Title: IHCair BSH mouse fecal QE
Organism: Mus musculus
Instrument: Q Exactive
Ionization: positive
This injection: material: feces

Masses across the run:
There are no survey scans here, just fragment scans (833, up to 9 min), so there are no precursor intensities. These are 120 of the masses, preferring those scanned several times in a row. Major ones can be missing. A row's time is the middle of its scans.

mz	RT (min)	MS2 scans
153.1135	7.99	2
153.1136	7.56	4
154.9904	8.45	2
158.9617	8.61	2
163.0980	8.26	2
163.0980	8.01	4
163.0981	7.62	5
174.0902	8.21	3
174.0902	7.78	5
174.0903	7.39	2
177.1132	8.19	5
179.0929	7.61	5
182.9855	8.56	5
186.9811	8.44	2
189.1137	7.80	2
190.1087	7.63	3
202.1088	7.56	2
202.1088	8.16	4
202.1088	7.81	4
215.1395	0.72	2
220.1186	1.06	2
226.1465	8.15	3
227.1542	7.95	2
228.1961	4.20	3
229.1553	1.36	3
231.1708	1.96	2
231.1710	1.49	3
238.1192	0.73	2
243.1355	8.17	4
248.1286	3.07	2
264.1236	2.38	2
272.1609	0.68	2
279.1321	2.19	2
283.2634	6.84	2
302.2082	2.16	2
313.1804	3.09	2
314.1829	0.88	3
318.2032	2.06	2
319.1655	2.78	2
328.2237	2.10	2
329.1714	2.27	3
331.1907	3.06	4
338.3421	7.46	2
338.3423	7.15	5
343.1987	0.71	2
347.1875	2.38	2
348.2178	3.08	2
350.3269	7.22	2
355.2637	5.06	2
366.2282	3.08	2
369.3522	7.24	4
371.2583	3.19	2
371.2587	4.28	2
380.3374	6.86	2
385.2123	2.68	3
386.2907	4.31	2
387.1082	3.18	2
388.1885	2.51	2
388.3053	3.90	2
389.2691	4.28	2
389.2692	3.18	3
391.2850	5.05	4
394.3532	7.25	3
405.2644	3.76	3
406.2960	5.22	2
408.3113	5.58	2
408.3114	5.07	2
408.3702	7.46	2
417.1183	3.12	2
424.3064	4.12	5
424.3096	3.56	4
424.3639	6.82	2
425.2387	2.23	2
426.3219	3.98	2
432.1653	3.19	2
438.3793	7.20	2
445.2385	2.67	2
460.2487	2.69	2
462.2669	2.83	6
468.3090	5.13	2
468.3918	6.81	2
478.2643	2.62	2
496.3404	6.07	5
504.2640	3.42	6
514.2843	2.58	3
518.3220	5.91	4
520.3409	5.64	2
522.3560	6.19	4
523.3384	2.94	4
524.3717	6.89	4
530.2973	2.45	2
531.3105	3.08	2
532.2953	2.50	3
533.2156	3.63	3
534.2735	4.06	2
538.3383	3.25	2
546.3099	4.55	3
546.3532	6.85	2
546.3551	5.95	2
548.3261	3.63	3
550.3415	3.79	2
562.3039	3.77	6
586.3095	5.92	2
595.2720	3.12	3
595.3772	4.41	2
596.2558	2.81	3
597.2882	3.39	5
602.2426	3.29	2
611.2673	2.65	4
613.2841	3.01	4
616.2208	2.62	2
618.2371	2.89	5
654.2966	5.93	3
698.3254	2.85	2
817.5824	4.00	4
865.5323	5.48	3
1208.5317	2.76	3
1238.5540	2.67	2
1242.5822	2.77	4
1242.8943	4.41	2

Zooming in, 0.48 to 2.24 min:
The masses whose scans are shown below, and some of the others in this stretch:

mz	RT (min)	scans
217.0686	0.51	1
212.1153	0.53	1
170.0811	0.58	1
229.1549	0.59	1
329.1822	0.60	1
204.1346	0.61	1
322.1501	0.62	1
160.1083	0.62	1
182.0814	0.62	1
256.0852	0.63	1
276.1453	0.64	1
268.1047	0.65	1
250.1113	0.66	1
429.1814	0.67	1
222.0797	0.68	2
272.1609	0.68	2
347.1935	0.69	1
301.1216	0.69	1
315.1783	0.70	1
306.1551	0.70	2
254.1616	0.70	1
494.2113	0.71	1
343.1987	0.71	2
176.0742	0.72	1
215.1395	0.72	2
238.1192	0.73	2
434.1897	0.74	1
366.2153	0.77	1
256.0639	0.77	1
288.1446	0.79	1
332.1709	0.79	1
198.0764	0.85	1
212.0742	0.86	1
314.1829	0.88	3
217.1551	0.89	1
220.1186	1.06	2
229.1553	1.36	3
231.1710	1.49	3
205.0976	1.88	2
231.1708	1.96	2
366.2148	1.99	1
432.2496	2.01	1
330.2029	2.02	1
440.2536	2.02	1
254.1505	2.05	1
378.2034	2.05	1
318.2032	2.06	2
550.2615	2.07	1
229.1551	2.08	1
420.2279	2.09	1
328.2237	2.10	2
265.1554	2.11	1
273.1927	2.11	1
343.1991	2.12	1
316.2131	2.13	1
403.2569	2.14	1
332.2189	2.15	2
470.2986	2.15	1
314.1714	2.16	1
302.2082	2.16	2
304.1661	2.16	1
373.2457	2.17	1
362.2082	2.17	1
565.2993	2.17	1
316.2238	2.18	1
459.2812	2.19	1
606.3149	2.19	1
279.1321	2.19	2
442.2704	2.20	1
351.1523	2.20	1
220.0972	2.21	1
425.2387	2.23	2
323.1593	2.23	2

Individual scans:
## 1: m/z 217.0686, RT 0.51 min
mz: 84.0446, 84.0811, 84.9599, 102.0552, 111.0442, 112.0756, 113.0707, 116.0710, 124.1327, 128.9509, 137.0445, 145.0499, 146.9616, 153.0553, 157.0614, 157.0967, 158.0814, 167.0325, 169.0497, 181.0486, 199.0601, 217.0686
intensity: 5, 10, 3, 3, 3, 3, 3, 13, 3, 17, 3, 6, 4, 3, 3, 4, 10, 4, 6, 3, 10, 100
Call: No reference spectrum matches. Formula: undetermined. Mass differences fit 2 H2O to 181.0486. By mass alone: 113.0707 C5H9N2O+, 84.0446 C4H6NO+.

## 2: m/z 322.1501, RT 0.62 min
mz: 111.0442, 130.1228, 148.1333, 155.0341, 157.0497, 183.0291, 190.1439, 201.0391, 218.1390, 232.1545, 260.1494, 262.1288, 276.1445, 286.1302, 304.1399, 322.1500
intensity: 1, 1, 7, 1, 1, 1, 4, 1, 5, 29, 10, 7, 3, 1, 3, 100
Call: Tentative composition C13H24NO8+. Estimated probability 0.54.
Possible structures for C13H23NO8 [M+H]+ (probability): CN(C)CCCOCCOC(=O)CC(O)(CC(=O)O)C(=O)O (in silico) 0.14 | other 0.86
Peak assignments: 148.1333 = C7H18NO2+ | 190.1439 = C9H20NO3+ | 218.1390 = C10H20NO4+ | 232.1545 = C11H22NO4+ | 260.1494 = C12H22NO5+ | 262.1288 = C11H20NO6+ | 276.1445 = C12H22NO6+ | 304.1399 = C13H22NO7+ | 322.1500 = C13H24NO8+ (precursor)

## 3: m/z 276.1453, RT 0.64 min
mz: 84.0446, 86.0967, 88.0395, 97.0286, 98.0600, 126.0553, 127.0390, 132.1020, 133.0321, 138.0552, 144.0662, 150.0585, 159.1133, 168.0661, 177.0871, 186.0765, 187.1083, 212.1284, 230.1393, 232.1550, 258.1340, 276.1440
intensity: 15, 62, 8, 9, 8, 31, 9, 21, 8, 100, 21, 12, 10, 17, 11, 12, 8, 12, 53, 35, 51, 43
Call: Ion formula C12H22NO6+; adduct and structure open. Estimated probability 1.00.
Possible structures for C12H23NO7 [M+H-H2O]+ (probability): CC(C)CC(NC(C=O)C(O)C(O)C(O)CO)C(=O)O 0.24 | CC(C)CC(NCC(=O)C(O)C(O)C(O)CO)C(=O)O 0.06 | other 0.70
Peak assignments: 84.0446 = C4H6NO+ | 86.0967 = C5H12N+ | 88.0395 = C3H6NO2+ | 97.0286 = C5H5O2+ | 98.0600 = C5H8NO+ | 126.0553 = C6H8NO2+ | 127.0390 = C6H7O3+ | 132.1020 = C6H14NO2+ | 138.0552 = C7H8NO2+ | 144.0662 = C6H10NO3+ | 186.0765 = C8H12NO4+ | 212.1284 = C11H18NO3+ | 230.1393 = C11H20NO4+ | 232.1550 = C11H22NO4+ | 258.1340 = C12H20NO5+ | 276.1440 = C12H22NO6+ (precursor)

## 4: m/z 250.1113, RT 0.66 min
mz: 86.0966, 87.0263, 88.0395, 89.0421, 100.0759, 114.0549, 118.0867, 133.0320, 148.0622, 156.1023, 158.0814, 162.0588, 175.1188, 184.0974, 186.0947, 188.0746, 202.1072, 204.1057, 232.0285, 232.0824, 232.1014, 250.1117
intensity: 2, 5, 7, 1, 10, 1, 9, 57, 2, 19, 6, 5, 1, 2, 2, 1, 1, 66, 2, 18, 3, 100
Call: Likely formula C10H19NO4S ([M+H]+, ion C10H20NO4S+). Estimated probability 0.99.
Peak assignments: 87.0263 = C4H7S+ | 88.0395 = C3H6NO2+ | 100.0759 = C5H10NO+ | 118.0867 = C5H12NO2+ | 133.0320 = C5H9O2S+ | 156.1023 = C8H14NO2+ | 158.0814 = C7H12NO3+ | 162.0588 = C6H12NO2S+ | 204.1057 = C9H18NO2S+ | 232.1014 = C10H18NO3S+ | 250.1117 = C10H20NO4S+ (precursor)

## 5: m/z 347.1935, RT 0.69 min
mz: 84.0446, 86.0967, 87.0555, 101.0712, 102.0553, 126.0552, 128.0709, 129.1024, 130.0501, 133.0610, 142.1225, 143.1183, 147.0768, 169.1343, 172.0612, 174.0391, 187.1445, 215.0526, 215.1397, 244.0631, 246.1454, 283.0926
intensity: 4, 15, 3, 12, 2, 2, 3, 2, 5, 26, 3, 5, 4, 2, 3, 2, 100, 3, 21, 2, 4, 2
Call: Likely formula C14H26N4O6 ([M+H]+, ion C14H27N4O6+). Estimated probability 0.98.
Possible structures for C14H26N4O6 [M+H]+ (probability): Thr-Leu-Asn, CC(C)CC(NC(=O)C(N)C(C)O)C(=O)NC(CC(N)=O)C(=O)O 0.12 | Thr-Ile-Asn, CCC(C)C(NC(=O)C(N)C(C)O)C(=O)NC(CC(N)=O)C(=O)O 0.03 | other 0.85
Peak assignments: 84.0446 = C4H6NO+ | 86.0967 = C5H12N+ | 101.0712 = C4H9N2O+ | 130.0501 = C5H8NO3+ | 133.0610 = C4H9N2O3+ | 143.1183 = C7H15N2O+ | 187.1445 = C9H19N2O2+ | 215.1397 = C10H19N2O3+

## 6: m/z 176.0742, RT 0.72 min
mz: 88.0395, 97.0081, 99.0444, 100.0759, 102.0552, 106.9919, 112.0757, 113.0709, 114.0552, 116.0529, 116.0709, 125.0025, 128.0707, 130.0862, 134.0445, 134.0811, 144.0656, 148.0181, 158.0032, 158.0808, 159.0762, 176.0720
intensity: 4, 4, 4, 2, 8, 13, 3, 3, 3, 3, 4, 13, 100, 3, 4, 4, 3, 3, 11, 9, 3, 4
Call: Ion formula C7H14NO2S+; adduct and structure open. May be an in-source fragment. Estimated probability 0.98.
Peak assignments: 102.0552 = C4H8NO2+ | 116.0709 = C5H10NO2+ | 128.0707 = C6H10NO2+

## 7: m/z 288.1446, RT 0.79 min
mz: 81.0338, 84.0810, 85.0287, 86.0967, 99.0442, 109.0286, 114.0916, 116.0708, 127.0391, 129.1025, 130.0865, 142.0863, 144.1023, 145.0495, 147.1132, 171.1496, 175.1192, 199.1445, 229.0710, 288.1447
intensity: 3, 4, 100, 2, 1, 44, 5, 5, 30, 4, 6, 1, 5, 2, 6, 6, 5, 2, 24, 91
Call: Ion formula C13H22NO6+; adduct and structure open. Estimated probability 0.97. Likely class: Fatty Acyls.
Peak assignments: 84.0810 = C5H10N+ | 85.0287 = C4H5O2+ | 109.0286 = C6H5O2+ | 114.0916 = C6H12NO+ | 116.0708 = C5H10NO2+ | 127.0391 = C6H7O3+ | 130.0865 = C6H12NO2+ | 144.1023 = C7H14NO2+ | 229.0710 = C10H13O6+ | 288.1447 = C13H22NO6+ (precursor)

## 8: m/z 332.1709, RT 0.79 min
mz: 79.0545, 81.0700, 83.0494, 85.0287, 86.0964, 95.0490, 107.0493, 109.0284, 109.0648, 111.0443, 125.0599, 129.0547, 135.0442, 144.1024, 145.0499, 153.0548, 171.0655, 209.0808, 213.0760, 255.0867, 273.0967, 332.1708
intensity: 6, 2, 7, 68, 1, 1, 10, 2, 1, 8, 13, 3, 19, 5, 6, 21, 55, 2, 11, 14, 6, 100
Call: Ion formula C15H26NO7+; adduct and structure open. Estimated probability 0.98. Likely class: Fatty Acyls.
Peak assignments: 79.0545 = C6H7+ | 83.0494 = C5H7O+ | 85.0287 = C4H5O2+ | 107.0493 = C7H7O+ | 111.0443 = C6H7O2+ | 125.0599 = C7H9O2+ | 129.0547 = C6H9O3+ | 135.0442 = C8H7O2+ | 144.1024 = C7H14NO2+ | 145.0499 = C6H9O4+ | 153.0548 = C8H9O3+ | 171.0655 = C8H11O4+ | 213.0760 = C10H13O5+ | 255.0867 = C12H15O6+ | 273.0967 = C12H17O7+ | 332.1708 = C15H26NO7+ (precursor)

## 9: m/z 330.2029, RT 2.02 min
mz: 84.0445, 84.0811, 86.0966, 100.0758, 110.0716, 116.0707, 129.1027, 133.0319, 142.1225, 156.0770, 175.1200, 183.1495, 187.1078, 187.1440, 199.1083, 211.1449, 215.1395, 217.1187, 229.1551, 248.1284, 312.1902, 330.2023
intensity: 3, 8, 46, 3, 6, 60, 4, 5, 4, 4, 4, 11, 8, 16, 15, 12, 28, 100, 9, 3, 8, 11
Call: Likely formula C15H27N3O5 ([M+H]+, ion C15H28N3O5+). Estimated probability 0.94.
Peak assignments: 84.0811 = C5H10N+ | 86.0966 = C5H12N+ | 110.0716 = C5H8N3+ | 116.0707 = C5H10NO2+ | 129.1027 = C6H13N2O+ | 142.1225 = C8H16NO+ | 183.1495 = C10H19N2O+ | 187.1078 = C8H15N2O3+ | 187.1440 = C9H19N2O2+ | 199.1083 = C9H15N2O3+ | 211.1449 = C11H19N2O2+ | 215.1395 = C10H19N2O3+ | 217.1187 = C9H17N2O4+ | 229.1551 = C11H21N2O3+ | 330.2023 = C15H28N3O5+ (precursor)

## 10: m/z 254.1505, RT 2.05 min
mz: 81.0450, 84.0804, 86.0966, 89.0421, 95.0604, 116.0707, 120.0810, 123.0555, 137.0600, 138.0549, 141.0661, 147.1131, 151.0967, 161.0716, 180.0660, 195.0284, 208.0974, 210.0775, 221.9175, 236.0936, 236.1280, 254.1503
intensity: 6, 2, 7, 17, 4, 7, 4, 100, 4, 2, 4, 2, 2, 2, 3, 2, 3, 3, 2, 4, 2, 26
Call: [M+H]+ of C12H19N3O3; a weak lead is 2-(hexanoylamino)-3-(1H-imidazol-5-yl)propanoic acid, CCCCCC(=O)NC(Cc1cnc[nH]1)C(=O)O or something close to it. This scan alone may not settle the call. Estimated probability 0.65.
Possible structures for C12H19N3O3 [M+H]+ (probability): 2-(hexanoylamino)-3-(1H-imidazol-5-yl)propanoic acid, CCCCCC(=O)NC(Cc1cnc[nH]1)C(=O)O 0.27 | His-C6:0, CCCCCC(=O)NC(Cc1ncc[nH]1)C(=O)O 0.03 | other 0.70
Peak assignments: 81.0450 = C4H5N2+ | 86.0966 = C5H12N+ | 116.0707 = C5H10NO2+ | 120.0810 = C8H10N+ | 123.0555 = C6H7N2O+ | 254.1503 = C12H20N3O3+ (precursor)

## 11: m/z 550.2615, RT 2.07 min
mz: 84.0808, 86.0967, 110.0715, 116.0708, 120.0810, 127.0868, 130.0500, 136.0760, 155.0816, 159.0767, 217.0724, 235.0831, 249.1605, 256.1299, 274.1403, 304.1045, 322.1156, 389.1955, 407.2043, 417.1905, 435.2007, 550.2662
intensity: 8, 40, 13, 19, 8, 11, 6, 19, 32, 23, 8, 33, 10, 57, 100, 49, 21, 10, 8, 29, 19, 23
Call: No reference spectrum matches. Formula: undetermined. By mass alone: 159.0767 C6H11N2O3+, 155.0816 C7H11N2O2+, 136.0760 C8H10NO+, 130.0500 C5H8NO3+, 127.0868 C6H11N2O+, 120.0810 C8H10N+, 116.0708 C5H10NO2+, 86.0967 C5H12N+, 84.0808 C5H10N+.

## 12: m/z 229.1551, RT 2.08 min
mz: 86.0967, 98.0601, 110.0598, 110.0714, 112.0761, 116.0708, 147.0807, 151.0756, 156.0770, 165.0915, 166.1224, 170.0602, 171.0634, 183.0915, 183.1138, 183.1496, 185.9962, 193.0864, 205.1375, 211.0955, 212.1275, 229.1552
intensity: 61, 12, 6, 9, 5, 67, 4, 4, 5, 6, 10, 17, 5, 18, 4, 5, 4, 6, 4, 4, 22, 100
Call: Ion formula C11H21N2O3+; adduct and structure open. Estimated probability 0.98. Likely class: Carboxylic acids and derivatives.
Peak assignments: 86.0967 = C5H12N+ | 98.0601 = C5H8NO+ | 110.0598 = C6H8NO+ | 112.0761 = C6H10NO+ | 116.0708 = C5H10NO2+ | 147.0807 = C10H11O+ | 151.0756 = C9H11O2+ | 165.0915 = C10H13O2+ | 166.1224 = C10H16NO+ | 183.1138 = C9H15N2O2+ | 183.1496 = C10H19N2O+ | 212.1275 = C11H18NO3+ | 229.1552 = C11H21N2O3+ (precursor)

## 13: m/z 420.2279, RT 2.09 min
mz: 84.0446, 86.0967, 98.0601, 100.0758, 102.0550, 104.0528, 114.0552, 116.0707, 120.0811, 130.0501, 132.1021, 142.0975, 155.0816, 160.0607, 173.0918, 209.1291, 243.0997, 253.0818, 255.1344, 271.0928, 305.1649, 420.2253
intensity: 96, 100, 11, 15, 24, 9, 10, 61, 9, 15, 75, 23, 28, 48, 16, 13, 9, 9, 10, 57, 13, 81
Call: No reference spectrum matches. Formula: undetermined. By mass alone: 173.0918 C7H13N2O3+, 142.0975 C6H12N3O+, 132.1021 C6H14NO2+, 130.0501 C5H8NO3+, 120.0811 C8H10N+, 116.0707 C5H10NO2+, 114.0552 C5H8NO2+, 102.0550 C4H8NO2+, 100.0758 C5H10NO+, 98.0601 C5H8NO+, 86.0967 C5H12N+, 84.0446 C4H6NO+.

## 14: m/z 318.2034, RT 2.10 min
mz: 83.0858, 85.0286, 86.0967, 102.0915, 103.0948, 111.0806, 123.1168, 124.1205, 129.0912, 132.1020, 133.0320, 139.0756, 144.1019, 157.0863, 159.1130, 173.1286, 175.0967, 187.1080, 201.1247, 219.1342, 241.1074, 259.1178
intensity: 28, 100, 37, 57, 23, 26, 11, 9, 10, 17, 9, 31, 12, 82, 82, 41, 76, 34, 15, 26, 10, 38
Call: Likely formula C14H27N3O5 ([M+H]+, ion C14H28N3O5+). This scan alone may not settle the call. Estimated probability 0.76.
Possible structures for C14H27N3O5 [M+H]+ (probability): Ser-Val-Ile, CCC(C)C(NC(=O)C(NC(=O)C(N)CO)C(C)C)C(=O)O 0.10 | Ser-Val-Leu, CC(C)CC(NC(=O)C(NC(=O)C(N)CO)C(C)C)C(=O)O 0.04 | Ser-Leu-Val, CC(C)CC(NC(=O)C(N)CO)C(=O)NC(C(=O)O)C(C)C 0.03 | other 0.83
Peak assignments: 83.0858 = C6H11+ | 85.0286 = C4H5O2+ | 86.0967 = C5H12N+ | 102.0915 = C5H12NO+ | 111.0806 = C7H11O+ | 123.1168 = C9H15+ | 129.0912 = C7H13O2+ | 132.1020 = C6H14NO2+ | 139.0756 = C8H11O2+ | 144.1019 = C7H14NO2+ | 157.0863 = C8H13O3+ | 159.1130 = C7H15N2O2+ | 173.1286 = C8H17N2O2+ | 175.0967 = C8H15O4+ | 187.1080 = C8H15N2O3+ | 201.1247 = C9H17N2O3+ | 219.1342 = C9H19N2O4+

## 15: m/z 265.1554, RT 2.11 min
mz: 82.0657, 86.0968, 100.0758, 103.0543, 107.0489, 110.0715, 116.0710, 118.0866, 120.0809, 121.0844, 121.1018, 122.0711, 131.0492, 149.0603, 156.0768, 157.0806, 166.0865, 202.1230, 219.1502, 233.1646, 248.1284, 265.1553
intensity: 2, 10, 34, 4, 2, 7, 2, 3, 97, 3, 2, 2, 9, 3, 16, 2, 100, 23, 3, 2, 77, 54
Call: [M+H]+ of C14H20N2O3; best candidate, uncertain: 2-(5-aminopentanoylamino)-3-phenylpropanoic acid, NCCCCC(=O)NC(Cc1ccccc1)C(=O)O. Estimated probability 0.59.
Possible structures for C14H20N2O3 [M+H]+ (probability): 2-(5-aminopentanoylamino)-3-phenylpropanoic acid, NCCCCC(=O)NC(Cc1ccccc1)C(=O)O 0.59 | other 0.41
Peak assignments: 86.0968 = C5H12N+ | 100.0758 = C5H10NO+ | 103.0543 = C8H7+ | 120.0809 = C8H10N+ | 131.0492 = C9H7O+ | 166.0865 = C9H12NO2+ | 202.1230 = C13H16NO+ | 248.1284 = C14H18NO3+ | 265.1553 = C14H21N2O3+ (precursor)

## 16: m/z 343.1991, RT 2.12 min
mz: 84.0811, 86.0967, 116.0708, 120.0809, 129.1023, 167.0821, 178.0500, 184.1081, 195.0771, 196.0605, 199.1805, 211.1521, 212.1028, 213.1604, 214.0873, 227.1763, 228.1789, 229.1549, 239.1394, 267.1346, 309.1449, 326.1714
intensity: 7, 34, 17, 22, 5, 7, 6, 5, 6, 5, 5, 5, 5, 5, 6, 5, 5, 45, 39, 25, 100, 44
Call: Tentative composition C15H27N4O5+. This scan alone may not settle the call. Estimated probability 0.72.
Peak assignments: 84.0811 = C5H10N+ | 86.0967 = C5H12N+ | 116.0708 = C5H10NO2+ | 120.0809 = C8H10N+ | 129.1023 = C6H13N2O+ | 167.0821 = C8H11N2O2+ | 178.0500 = C9H8NO3+ | 184.1081 = C8H14N3O2+ | 195.0771 = C9H11N2O3+ | 196.0605 = C9H10NO4+ | 199.1805 = C11H23N2O+ | 212.1028 = C9H14N3O3+ | 213.1604 = C11H21N2O2+ | 214.0873 = C13H12NO2+ | 227.1763 = C12H23N2O2+ | 229.1549 = C11H21N2O3+ | 239.1394 = C12H19N2O3+ | 267.1346 = C13H19N2O4+ | 326.1714 = C15H24N3O5+

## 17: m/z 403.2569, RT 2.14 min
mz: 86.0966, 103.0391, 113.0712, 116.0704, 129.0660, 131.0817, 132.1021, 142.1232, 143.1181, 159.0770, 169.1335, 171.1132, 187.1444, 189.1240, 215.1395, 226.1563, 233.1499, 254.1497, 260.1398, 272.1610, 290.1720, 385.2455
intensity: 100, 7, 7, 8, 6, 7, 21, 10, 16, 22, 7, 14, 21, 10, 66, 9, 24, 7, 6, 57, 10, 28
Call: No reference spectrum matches. Ranked ion formulas (unconfirmed): C18H35N4O6+ 0.14. Mass differences fit H2O to 385.2455. By mass alone: 171.1132 C8H15N2O2+, 159.0770 C6H11N2O3+, 143.1181 C7H15N2O+, 142.1232 C8H16NO+, 132.1021 C6H14NO2+, 131.0817 C5H11N2O2+, 129.0660 C5H9N2O2+, 116.0704 C5H10NO2+, 113.0712 C5H9N2O+, 103.0391 C4H7O3+, 86.0966 C5H12N+.

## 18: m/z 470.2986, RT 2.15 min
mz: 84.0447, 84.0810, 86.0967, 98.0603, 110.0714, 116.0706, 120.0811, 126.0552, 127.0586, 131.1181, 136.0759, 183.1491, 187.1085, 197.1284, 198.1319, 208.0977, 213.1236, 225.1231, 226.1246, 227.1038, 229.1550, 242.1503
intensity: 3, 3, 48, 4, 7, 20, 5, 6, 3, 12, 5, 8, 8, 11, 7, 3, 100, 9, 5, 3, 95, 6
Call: Tentative composition C22H40N5O6+. Estimated probability 0.81.
Peak assignments: 86.0967 = C5H12N+ | 98.0603 = C5H8NO+ | 110.0714 = C5H8N3+ | 116.0706 = C5H10NO2+ | 120.0811 = C8H10N+ | 126.0552 = C6H8NO2+ | 131.1181 = C6H15N2O+ | 136.0759 = C8H10NO+ | 183.1491 = C10H19N2O+ | 187.1085 = C8H15N2O3+ | 197.1284 = C10H17N2O2+ | 213.1236 = C10H17N2O3+ | 225.1231 = C11H17N2O3+ | 229.1550 = C11H21N2O3+ | 242.1503 = C11H20N3O3+

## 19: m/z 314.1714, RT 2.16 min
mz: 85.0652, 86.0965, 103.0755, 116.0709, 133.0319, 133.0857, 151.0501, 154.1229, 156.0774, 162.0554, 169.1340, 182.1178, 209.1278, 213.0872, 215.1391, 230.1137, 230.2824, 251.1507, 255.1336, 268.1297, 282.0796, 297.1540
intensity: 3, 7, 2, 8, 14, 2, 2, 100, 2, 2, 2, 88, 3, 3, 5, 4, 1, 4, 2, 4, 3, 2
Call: Tentative composition C14H24N3O5+. Estimated probability 0.76.
Possible structures for C14H23N3O5 [M+H]+ (probability): CCCCC(=O)N1CCCC1C(=O)NC(CC(N)=O)C(=O)O (in silico) 0.04 | CCC(C)C(=O)N1CCCC1C(=O)NC(CC(N)=O)C(=O)O (in silico) 0.04 | CC(C)CC(=O)N1CCCC1C(=O)NC(CC(N)=O)C(=O)O (in silico) 0.03 | other 0.89
Peak assignments: 86.0965 = C5H12N+ | 116.0709 = C5H10NO2+ | 154.1229 = C9H16NO+ | 182.1178 = C10H16NO2+ | 215.1391 = C10H19N2O3+

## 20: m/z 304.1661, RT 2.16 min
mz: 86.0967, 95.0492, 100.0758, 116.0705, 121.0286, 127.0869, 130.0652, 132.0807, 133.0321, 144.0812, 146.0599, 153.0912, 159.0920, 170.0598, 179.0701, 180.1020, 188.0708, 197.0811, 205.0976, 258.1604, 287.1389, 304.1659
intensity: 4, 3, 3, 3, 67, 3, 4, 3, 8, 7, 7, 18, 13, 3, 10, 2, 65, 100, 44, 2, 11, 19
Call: Ion formula C16H22N3O3+; adduct and structure open. Estimated probability 1.00.
Peak assignments: 86.0967 = C5H12N+ | 121.0286 = C7H5O2+ | 130.0652 = C9H8N+ | 144.0812 = C10H10N+ | 146.0599 = C9H8NO+ | 153.0912 = C9H13O2+ | 159.0920 = C10H11N2+ | 179.0701 = C10H11O3+ | 188.0708 = C11H10NO2+ | 205.0976 = C11H13N2O2+ | 287.1389 = C16H19N2O3+ | 304.1659 = C16H22N3O3+ (precursor)

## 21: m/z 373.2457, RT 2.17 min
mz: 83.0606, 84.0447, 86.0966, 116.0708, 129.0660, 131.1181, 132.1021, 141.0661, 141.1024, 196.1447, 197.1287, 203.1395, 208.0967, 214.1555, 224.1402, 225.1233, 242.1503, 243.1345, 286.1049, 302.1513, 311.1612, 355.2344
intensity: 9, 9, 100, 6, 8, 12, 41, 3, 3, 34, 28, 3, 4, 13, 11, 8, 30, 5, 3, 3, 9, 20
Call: [M+H]+ of C17H32N4O5; a weak lead is Gln-Leu-Ile, CCC(C)C(NC(=O)C(CC(C)C)NC(=O)C(N)CCC(N)=O)C(=O)O or something close to it. Estimated probability 0.51.
Peak assignments: 83.0606 = C4H7N2+ | 84.0447 = C4H6NO+ | 86.0966 = C5H12N+ | 116.0708 = C5H10NO2+ | 129.0660 = C5H9N2O2+ | 131.1181 = C6H15N2O+ | 132.1021 = C6H14NO2+ | 196.1447 = C10H18N3O+ | 197.1287 = C10H17N2O2+ | 214.1555 = C10H20N3O2+ | 224.1402 = C11H18N3O2+ | 225.1233 = C11H17N2O3+ | 242.1503 = C11H20N3O3+ | 243.1345 = C11H19N2O4+ | 355.2344 = C17H31N4O4+

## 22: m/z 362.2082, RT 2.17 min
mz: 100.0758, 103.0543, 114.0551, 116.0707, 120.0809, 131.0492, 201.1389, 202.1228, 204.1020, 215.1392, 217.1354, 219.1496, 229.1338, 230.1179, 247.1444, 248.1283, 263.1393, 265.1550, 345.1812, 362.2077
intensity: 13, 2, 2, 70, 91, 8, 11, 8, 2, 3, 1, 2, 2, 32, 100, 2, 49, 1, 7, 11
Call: [M+H]+ of C19H27N3O4; a weak lead is Val-Phe-Pro, CC(C)C(N)C(=O)NC(Cc1ccccc1)C(=O)N1CCCC1C(=O)O or something close to it. Estimated probability 0.52.
Peak assignments: 100.0758 = C5H10NO+ | 116.0707 = C5H10NO2+ | 120.0809 = C8H10N+ | 131.0492 = C9H7O+ | 201.1389 = C13H17N2+ | 202.1228 = C13H16NO+ | 230.1179 = C14H16NO2+ | 247.1444 = C14H19N2O2+ | 263.1393 = C14H19N2O3+ | 345.1812 = C19H25N2O4+ | 362.2077 = C19H28N3O4+ (precursor)

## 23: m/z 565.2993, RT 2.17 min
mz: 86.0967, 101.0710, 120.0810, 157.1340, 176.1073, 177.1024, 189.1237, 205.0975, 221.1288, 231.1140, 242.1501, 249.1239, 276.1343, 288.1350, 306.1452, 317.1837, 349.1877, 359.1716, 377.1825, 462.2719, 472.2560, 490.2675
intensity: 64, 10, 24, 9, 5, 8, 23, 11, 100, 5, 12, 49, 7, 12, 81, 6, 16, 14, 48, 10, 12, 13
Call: Likely formula C26H40N6O8 ([M+H]+, ion C26H41N6O8+). Estimated probability 0.92. Likely class: Polypeptides.
Peak assignments: 86.0967 = C5H12N+ | 101.0710 = C4H9N2O+ | 120.0810 = C8H10N+ | 157.1340 = C8H17N2O+ | 176.1073 = C11H14NO+ | 177.1024 = C10H13N2O+ | 189.1237 = C8H17N2O3+ | 205.0975 = C11H13N2O2+ | 221.1288 = C12H17N2O2+ | 231.1140 = C13H15N2O2+ | 242.1501 = C11H20N3O3+ | 249.1239 = C13H17N2O3+ | 276.1343 = C14H18N3O3+ | 288.1350 = C15H18N3O3+ | 306.1452 = C15H20N3O4+ | 377.1825 = C18H25N4O5+ | 462.2719 = C23H36N5O5+ | 472.2560 = C24H34N5O5+ | 490.2675 = C24H36N5O6+

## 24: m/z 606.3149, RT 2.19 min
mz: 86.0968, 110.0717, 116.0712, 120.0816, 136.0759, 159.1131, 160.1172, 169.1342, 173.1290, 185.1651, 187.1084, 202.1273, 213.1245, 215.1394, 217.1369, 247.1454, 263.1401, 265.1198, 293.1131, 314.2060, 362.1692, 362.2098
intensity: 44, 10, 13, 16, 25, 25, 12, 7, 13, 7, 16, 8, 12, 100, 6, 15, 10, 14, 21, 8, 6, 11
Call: Likely formula C29H43N5O9 ([M+H]+, ion C29H44N5O9+). This scan alone may not settle the call. Estimated probability 0.89.
Possible structures for C29H43N5O9 [M+H]+ (probability): CC(C)C(NC(=O)C1CCCN1C(=O)C(NC(=O)C(CCC(=O)O)NC(=O)C(N)Cc1ccc(O)cc1)C(C)C)C(=O)O (in silico) 0.16 | other 0.84
Peak assignments: 86.0968 = C5H12N+ | 110.0717 = C5H8N3+ | 116.0712 = C5H10NO2+ | 120.0816 = C8H10N+ | 136.0759 = C8H10NO+ | 159.1131 = C7H15N2O2+ | 169.1342 = C9H17N2O+ | 173.1290 = C8H17N2O2+ | 185.1651 = C10H21N2O+ | 187.1084 = C8H15N2O3+ | 213.1245 = C10H17N2O3+ | 215.1394 = C10H19N2O3+ | 247.1454 = C14H19N2O2+ | 263.1401 = C14H19N2O3+ | 265.1198 = C13H17N2O4+ | 293.1131 = C14H17N2O5+

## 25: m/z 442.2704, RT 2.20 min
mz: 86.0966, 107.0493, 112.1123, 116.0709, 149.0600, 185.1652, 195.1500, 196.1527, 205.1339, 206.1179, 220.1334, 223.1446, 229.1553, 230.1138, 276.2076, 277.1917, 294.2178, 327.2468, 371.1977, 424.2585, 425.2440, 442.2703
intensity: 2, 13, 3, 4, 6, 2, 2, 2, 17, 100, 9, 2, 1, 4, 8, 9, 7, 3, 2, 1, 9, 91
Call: Likely formula C25H35N3O4 ([M+H]+, ion C25H36N3O4+). Estimated probability 0.85.
Possible structures for C25H35N3O4 [M+H]+ (probability): NCCCCN(CCCNC(=O)CCc1ccc(O)cc1)C(=O)CCc1ccc(O)cc1 (in silico) 0.11 | O=C(CCc1ccc(O)cc1)NCCCCNCCCNC(=O)CCc1ccc(O)cc1 (in silico) 0.05 | other 0.84
Peak assignments: 107.0493 = C7H7O+ | 116.0709 = C5H10NO2+ | 149.0600 = C9H9O2+ | 205.1339 = C12H17N2O+ | 206.1179 = C12H16NO2+ | 220.1334 = C13H18NO2+ | 230.1138 = C9H16N3O4+ | 276.2076 = C16H26N3O+ | 277.1917 = C16H25N2O2+ | 294.2178 = C16H28N3O2+ | 425.2440 = C25H33N2O4+ | 442.2703 = C25H36N3O4+ (precursor)

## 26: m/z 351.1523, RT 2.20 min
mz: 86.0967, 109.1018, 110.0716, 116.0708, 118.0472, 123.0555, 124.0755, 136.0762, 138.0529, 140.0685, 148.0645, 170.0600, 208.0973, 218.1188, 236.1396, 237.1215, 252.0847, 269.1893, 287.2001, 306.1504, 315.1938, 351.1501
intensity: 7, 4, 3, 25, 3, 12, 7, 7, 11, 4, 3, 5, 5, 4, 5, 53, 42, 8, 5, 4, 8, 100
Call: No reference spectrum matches. Formula: undetermined. By mass alone: 136.0762 C8H10NO+, 123.0555 C6H7N2O+, 116.0708 C5H10NO2+, 109.1018 C8H13+, 86.0967 C5H12N+.

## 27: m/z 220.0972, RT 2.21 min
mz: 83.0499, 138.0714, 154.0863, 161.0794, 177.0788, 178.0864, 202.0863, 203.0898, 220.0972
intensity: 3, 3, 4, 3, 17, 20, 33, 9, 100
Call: Ion formula C12H14NO3+; adduct and structure open. Estimated probability 0.99.
Peak assignments: 83.0499 = C5H7O+ | 154.0863 = C8H12NO2+ | 177.0788 = C10H11NO2+• | 178.0864 = C10H12NO2+ | 202.0863 = C12H12NO2+ | 220.0972 = C12H14NO3+ (precursor)

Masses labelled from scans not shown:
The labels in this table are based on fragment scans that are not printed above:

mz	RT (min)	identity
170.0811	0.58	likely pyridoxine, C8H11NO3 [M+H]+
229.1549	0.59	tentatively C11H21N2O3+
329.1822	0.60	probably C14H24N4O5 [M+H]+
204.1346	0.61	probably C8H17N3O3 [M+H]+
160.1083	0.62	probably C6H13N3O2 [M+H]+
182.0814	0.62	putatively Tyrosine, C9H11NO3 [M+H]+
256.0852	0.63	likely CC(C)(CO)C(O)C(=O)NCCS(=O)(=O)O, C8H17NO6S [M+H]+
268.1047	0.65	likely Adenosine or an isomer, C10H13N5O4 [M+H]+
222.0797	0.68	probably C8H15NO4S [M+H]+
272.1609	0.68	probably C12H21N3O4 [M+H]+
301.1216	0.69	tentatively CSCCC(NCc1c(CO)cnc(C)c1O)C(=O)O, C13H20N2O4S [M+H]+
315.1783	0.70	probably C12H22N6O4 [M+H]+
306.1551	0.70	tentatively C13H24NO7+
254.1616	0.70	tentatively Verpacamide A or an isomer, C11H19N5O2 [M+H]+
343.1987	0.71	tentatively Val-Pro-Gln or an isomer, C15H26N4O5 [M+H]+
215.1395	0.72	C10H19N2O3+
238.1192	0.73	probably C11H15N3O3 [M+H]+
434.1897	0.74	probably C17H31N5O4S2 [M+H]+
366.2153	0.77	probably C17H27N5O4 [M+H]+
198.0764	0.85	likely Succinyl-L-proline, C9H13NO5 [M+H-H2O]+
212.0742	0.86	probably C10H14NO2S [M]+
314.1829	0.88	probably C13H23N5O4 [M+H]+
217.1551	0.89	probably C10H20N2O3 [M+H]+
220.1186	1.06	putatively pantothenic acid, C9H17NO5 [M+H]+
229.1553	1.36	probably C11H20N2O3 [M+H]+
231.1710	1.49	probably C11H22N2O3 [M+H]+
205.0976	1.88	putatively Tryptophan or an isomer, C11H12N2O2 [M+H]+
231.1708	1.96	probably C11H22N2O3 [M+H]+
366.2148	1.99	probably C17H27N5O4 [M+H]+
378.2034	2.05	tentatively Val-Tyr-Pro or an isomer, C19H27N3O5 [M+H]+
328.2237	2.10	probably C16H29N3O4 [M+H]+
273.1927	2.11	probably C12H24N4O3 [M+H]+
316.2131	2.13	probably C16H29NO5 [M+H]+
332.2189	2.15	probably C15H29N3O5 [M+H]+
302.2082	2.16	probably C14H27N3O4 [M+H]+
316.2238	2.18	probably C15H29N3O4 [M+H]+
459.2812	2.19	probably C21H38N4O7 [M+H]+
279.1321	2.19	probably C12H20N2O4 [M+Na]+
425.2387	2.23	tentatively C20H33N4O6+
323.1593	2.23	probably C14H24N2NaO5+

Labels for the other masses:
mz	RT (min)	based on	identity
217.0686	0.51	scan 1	no label
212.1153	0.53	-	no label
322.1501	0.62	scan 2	tentatively C13H24NO8+
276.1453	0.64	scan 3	C12H22NO6+
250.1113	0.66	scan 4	probably C10H19NO4S [M+H]+
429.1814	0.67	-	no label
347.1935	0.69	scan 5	probably C14H26N4O6 [M+H]+
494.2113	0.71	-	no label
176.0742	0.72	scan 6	probably C7H14NO2S+
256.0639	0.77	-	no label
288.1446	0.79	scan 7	C13H22NO6+
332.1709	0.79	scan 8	C15H26NO7+
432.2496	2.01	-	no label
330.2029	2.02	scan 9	probably C15H27N3O5 [M+H]+
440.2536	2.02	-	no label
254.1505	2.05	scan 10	tentatively 2-(hexanoylamino)-3-(1H-imidazol-5-yl)propanoic acid or an isomer, C12H19N3O3 [M+H]+
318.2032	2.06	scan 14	probably C14H27N3O5 [M+H]+
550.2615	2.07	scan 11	no label
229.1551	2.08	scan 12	C11H21N2O3+
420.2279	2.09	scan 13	no label
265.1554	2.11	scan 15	tentatively 2-(5-aminopentanoylamino)-3-phenylpropanoic acid, C14H20N2O3 [M+H]+
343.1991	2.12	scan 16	tentatively C15H27N4O5+
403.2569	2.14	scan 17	no label
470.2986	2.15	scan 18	tentatively C22H40N5O6+
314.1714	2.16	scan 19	tentatively C14H24N3O5+
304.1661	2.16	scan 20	C16H22N3O3+
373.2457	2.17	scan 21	tentatively Gln-Leu-Ile or an isomer, C17H32N4O5 [M+H]+
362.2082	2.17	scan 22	tentatively Val-Phe-Pro or an isomer, C19H27N3O4 [M+H]+
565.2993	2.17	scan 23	probably C26H40N6O8 [M+H]+
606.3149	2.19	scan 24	probably C29H43N5O9 [M+H]+
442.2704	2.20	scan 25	probably C25H35N3O4 [M+H]+
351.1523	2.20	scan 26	no label
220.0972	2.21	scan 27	C12H14NO3+